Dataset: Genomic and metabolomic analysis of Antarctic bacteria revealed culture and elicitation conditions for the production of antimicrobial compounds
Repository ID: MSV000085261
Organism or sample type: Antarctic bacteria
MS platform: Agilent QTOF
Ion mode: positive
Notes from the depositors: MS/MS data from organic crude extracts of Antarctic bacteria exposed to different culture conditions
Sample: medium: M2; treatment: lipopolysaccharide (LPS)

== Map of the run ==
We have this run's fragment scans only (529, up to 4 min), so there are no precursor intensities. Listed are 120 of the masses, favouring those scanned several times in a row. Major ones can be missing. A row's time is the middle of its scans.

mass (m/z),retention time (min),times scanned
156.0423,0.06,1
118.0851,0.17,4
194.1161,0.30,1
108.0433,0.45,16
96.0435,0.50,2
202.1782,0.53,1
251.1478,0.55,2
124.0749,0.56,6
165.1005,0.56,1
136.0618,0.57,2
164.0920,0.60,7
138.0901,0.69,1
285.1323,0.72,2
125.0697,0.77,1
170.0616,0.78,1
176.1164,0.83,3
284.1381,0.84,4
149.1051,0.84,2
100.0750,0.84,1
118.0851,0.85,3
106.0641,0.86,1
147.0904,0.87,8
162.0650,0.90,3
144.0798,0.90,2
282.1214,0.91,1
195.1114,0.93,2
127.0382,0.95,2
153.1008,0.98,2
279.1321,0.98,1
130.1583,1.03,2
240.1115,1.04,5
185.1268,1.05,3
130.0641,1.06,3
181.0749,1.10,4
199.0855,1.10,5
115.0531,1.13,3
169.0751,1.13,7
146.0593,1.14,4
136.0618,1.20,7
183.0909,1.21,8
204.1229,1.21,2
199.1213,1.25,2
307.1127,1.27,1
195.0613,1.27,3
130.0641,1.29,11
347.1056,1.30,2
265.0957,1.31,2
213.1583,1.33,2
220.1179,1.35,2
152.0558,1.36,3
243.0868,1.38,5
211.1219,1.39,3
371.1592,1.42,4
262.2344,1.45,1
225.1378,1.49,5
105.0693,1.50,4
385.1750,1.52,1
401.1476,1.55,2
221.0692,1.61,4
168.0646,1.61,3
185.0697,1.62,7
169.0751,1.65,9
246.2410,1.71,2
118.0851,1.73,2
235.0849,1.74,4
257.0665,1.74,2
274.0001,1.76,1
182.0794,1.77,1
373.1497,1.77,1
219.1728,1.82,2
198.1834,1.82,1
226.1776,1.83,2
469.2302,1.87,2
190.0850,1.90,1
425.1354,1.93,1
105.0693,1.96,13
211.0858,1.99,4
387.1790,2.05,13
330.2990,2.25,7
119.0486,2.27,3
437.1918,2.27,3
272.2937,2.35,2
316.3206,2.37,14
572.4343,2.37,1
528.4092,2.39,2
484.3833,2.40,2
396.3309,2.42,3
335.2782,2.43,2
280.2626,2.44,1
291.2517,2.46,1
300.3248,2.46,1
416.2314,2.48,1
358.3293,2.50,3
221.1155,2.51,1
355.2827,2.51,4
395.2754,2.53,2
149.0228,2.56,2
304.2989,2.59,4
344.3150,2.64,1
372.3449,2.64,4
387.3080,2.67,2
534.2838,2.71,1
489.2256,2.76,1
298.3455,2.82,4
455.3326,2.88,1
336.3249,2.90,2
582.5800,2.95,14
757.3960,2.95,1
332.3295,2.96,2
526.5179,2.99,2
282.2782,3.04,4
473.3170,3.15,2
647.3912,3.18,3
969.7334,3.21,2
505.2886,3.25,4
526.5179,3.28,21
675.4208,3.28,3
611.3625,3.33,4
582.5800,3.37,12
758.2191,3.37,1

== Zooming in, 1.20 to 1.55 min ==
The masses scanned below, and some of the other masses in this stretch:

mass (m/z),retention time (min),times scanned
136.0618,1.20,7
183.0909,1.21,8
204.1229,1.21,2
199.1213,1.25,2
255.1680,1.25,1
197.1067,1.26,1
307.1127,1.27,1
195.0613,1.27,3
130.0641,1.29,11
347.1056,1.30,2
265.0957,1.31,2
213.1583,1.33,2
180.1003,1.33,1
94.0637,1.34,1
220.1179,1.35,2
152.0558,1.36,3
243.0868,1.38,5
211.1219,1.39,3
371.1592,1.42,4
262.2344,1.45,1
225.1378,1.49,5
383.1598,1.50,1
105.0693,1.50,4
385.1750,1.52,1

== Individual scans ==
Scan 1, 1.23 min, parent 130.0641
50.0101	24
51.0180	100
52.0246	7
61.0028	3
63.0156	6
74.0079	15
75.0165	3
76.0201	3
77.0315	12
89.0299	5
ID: Tentative composition C9H8N+. Much of the strong signal is not assigned to this ion.

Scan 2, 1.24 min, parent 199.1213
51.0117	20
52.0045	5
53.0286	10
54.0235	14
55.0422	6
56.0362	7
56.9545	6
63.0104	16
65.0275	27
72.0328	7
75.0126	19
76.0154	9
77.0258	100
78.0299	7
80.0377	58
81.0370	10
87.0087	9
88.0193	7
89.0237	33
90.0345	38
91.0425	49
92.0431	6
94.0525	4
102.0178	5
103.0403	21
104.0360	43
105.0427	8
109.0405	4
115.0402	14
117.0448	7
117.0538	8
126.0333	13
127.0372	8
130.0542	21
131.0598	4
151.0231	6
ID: Ion C13H15N2+, likely [M+H]+ of C13H14N2; structure open. This scan alone may not settle the call.
Assigned peaks: m/z 90.0345 C6H4N+; m/z 117.0448 C7H5N2+ (loss of C6H10)

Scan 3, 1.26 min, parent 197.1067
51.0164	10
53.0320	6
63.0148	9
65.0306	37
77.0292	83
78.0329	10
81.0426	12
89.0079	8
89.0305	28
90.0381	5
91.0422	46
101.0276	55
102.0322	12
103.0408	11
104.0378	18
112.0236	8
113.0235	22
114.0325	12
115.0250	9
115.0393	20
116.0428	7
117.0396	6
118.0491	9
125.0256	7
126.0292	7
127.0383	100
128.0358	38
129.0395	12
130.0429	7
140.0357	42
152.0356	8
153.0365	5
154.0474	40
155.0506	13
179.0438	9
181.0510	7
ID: Tentative composition C13H13N2+. This scan alone may not settle the call. Much of the strong signal is not assigned to this ion.

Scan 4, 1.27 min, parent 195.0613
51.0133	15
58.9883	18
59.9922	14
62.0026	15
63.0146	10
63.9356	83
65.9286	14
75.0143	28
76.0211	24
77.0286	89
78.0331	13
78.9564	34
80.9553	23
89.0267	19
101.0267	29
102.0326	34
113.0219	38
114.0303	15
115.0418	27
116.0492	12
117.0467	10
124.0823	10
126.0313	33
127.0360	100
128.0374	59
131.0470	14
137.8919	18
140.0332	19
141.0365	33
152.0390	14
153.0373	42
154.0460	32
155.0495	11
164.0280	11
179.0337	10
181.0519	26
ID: Tentative composition C8H12NaO4+. Another ion of the same compound would help confirm this. Much of the strong signal is not assigned to this ion.

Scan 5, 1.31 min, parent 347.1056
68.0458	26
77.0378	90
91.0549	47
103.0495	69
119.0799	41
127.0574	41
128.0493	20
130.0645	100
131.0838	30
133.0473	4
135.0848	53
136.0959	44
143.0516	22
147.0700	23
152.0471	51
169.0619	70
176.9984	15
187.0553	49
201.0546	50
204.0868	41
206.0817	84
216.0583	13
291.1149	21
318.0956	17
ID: Ranked ion formulas (unconfirmed): C17H19N2O4S+ 0.60. If right, neutral C17H18N2O4S, [M+H]+. If C17H19N2O4S+: peaks explained: 291.1149 C15H19N2O2S+, 206.0817 C11H12NO3+, 201.0546 C12H9O3+, 176.9984 C9H5O2S+, 143.0516 C7H11OS+, 131.0838 C10H11+, 130.0645 C9H8N+, 128.0493 C9H6N+, 127.0574 C7H11S+, 119.0799 C4H11N2O2+, 103.0495 C3H7N2O2+, 91.0549 C7H7+, 77.0378 C6H5+. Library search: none.

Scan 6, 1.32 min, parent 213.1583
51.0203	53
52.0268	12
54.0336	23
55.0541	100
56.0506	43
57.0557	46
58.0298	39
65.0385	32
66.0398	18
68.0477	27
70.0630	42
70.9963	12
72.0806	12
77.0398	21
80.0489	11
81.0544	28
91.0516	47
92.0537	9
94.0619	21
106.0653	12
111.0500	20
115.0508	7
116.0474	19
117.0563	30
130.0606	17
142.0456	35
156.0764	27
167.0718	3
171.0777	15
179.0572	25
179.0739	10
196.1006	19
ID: Ion formula C11H21N2O2+; adduct and structure open. This scan alone may not settle the call.

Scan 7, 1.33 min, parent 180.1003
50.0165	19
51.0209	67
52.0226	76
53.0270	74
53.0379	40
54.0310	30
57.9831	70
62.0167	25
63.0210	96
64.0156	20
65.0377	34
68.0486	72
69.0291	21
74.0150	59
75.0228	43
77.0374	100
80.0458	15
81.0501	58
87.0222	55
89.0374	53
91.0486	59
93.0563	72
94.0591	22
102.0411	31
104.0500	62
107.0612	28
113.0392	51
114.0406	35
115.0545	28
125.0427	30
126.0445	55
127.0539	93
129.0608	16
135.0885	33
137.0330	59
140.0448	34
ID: Tentative composition C10H14NO2+.
Assigned peaks: m/z 53.0379 C4H5+; m/z 65.0377 C5H5+; m/z 68.0486 C4H6N+; m/z 77.0374 C6H5+; m/z 89.0374 C7H5+ (loss of C3H9NO2); m/z 104.0500 C7H6N+ (loss of C3H8O2); m/z 113.0392 C9H5+; m/z 115.0545 C9H7+; m/z 127.0539 C10H7+ (loss of 2 H2O + NH3)

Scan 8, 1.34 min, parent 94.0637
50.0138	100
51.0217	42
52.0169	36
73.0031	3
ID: [M+H]+ of C6H7N, probably Aniline, Nc1ccccc1.
Assigned peaks: m/z 51.0217 C4H3+ (loss of C2H5N); m/z 52.0169 C3H2N+ (loss of C3H6)
Structure candidates for C6H7N [M+H]+, most likely first: Aniline, Nc1ccccc1, p=0.86; none of these, p=0.14

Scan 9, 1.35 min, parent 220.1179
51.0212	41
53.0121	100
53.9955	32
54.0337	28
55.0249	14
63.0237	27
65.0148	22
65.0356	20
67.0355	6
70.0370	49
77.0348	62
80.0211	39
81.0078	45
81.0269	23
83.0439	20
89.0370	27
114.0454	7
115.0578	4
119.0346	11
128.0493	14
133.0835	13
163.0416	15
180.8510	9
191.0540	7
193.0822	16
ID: Tentative composition C10H14N5O+. This scan alone may not settle the call.
Assigned peaks: m/z 51.0212 C4H3+; m/z 53.0121 C2HN2+; m/z 54.0337 C3H4N+; m/z 63.0237 C5H3+; m/z 65.0148 C3HN2+; m/z 81.0078 C3HN2O+; m/z 89.0370 C7H5+; m/z 119.0346 C5H3N4+

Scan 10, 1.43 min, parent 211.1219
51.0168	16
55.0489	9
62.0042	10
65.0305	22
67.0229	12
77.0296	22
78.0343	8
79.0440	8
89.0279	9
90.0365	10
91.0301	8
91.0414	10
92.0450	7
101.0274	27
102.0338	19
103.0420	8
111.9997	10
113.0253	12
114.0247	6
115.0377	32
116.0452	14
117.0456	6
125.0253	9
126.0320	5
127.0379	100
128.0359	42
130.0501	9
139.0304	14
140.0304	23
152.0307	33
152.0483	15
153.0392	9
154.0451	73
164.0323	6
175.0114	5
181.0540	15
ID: Ion formula C14H15N2+; adduct and structure open. This scan alone may not settle the call. Much of the strong signal is not assigned to this ion.

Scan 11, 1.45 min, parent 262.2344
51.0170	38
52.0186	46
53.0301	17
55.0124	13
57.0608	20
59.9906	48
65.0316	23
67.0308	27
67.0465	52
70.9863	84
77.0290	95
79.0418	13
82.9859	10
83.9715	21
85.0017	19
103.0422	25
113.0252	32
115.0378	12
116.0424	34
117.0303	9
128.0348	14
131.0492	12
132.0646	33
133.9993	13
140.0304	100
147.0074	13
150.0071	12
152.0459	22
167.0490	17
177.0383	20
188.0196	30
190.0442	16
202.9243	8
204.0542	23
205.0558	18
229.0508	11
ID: Tentative composition C14H32NO3+. This scan alone may not settle the call. Much of the strong signal is not assigned to this ion.

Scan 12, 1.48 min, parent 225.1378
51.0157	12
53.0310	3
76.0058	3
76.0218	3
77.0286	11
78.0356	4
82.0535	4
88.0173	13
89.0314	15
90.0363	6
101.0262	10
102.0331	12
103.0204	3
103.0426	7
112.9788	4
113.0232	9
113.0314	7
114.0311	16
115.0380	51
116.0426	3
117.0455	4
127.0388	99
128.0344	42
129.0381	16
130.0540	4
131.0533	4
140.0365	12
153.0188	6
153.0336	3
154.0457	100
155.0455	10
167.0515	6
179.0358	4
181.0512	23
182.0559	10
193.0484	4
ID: Ion formula C15H17N2+; adduct and structure open. This scan alone may not settle the call. Much of the strong signal is not assigned to this ion.

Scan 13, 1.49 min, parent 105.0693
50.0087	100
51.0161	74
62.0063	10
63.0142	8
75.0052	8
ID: Ion formula C8H9+; adduct and structure open. Much of the strong signal is not assigned to this ion.

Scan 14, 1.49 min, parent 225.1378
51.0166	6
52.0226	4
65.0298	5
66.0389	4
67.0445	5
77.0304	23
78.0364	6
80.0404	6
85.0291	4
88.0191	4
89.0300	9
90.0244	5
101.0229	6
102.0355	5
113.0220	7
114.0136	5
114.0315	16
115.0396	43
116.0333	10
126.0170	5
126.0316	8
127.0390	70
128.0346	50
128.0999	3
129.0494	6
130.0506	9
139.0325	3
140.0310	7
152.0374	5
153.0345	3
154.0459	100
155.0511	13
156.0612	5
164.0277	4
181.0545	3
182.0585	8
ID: Ion formula C15H17N2+; adduct and structure open. This scan alone may not settle the call. Much of the strong signal is not assigned to this ion.

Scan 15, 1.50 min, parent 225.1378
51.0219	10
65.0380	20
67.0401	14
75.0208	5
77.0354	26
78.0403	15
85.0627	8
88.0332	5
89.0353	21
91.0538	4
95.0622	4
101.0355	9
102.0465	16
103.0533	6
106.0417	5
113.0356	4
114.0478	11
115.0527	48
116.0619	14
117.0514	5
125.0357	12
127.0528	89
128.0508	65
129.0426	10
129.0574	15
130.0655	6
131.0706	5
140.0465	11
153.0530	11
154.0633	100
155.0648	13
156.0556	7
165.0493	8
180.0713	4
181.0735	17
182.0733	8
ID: Ion C15H17N2+, likely [M+H]+ of C15H16N2; structure open.
Assigned peaks: m/z 51.0219 C4H3+; m/z 65.0380 C5H5+; m/z 91.0538 C7H7+; m/z 103.0533 C8H7+; m/z 115.0527 C9H7+; m/z 127.0528 C10H7+ (loss of C5H10N2); m/z 130.0655 C9H8N+ (loss of C6H9N); m/z 154.0633 C11H8N+ (loss of C4H9N)
Structure candidates for C15H16N2 [M+H]+, most likely first: 1-butyl-9H-pyrido[3,4-b]indole, CCCCc1nccc2c1[nH]c1ccccc12, p=0.23; 1-(2-methylpropyl)-9H-pyrido[3,4-b]indole, CC(C)Cc1nccc2c1[nH]c1ccccc12, p=0.17; none of these, p=0.60

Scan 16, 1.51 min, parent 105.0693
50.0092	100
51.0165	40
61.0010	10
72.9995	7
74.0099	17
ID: Ion formula C8H9+; adduct and structure open. Much of the strong signal is not assigned to this ion.

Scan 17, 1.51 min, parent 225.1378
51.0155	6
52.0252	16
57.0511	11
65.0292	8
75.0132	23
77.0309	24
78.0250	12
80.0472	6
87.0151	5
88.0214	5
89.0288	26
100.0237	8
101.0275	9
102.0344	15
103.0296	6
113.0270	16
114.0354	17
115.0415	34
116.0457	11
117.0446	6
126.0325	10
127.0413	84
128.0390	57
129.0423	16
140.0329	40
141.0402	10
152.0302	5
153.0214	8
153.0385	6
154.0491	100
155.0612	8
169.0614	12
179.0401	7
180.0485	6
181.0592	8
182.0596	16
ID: Ion formula C15H17N2+; adduct and structure open. This scan alone may not settle the call. Much of the strong signal is not assigned to this ion.

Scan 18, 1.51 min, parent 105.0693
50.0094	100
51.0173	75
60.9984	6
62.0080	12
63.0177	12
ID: Ion formula C8H9+; adduct and structure open. Much of the strong signal is not assigned to this ion.

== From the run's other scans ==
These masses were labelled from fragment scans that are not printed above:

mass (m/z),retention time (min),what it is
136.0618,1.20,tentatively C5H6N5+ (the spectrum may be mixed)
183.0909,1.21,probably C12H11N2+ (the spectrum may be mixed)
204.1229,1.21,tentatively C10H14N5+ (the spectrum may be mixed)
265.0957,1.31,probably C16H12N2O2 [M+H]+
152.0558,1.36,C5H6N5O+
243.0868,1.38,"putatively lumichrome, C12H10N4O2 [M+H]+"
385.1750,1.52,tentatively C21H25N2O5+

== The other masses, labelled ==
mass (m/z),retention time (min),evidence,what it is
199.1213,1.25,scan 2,probably C13H14N2 [M+H]+
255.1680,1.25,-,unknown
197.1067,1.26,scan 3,tentatively C13H13N2+ (the spectrum may be mixed)
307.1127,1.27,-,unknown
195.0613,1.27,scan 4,tentatively C8H12NaO4+ (the spectrum may be mixed)
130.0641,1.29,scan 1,tentatively C9H8N+ (the spectrum may be mixed)
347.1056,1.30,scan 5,unknown
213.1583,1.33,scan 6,probably C11H21N2O2+
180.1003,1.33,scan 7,tentatively C10H14NO2+
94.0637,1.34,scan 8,"likely Aniline, C6H7N [M+H]+"
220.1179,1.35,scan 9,tentatively C10H14N5O+
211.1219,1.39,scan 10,probably C14H15N2+ (the spectrum may be mixed)
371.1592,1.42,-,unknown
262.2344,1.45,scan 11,tentatively C14H32NO3+ (the spectrum may be mixed)
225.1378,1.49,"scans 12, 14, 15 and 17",probably C15H16N2 [M+H]+
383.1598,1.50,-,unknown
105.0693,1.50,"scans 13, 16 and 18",probably C8H9+ (the spectrum may be mixed)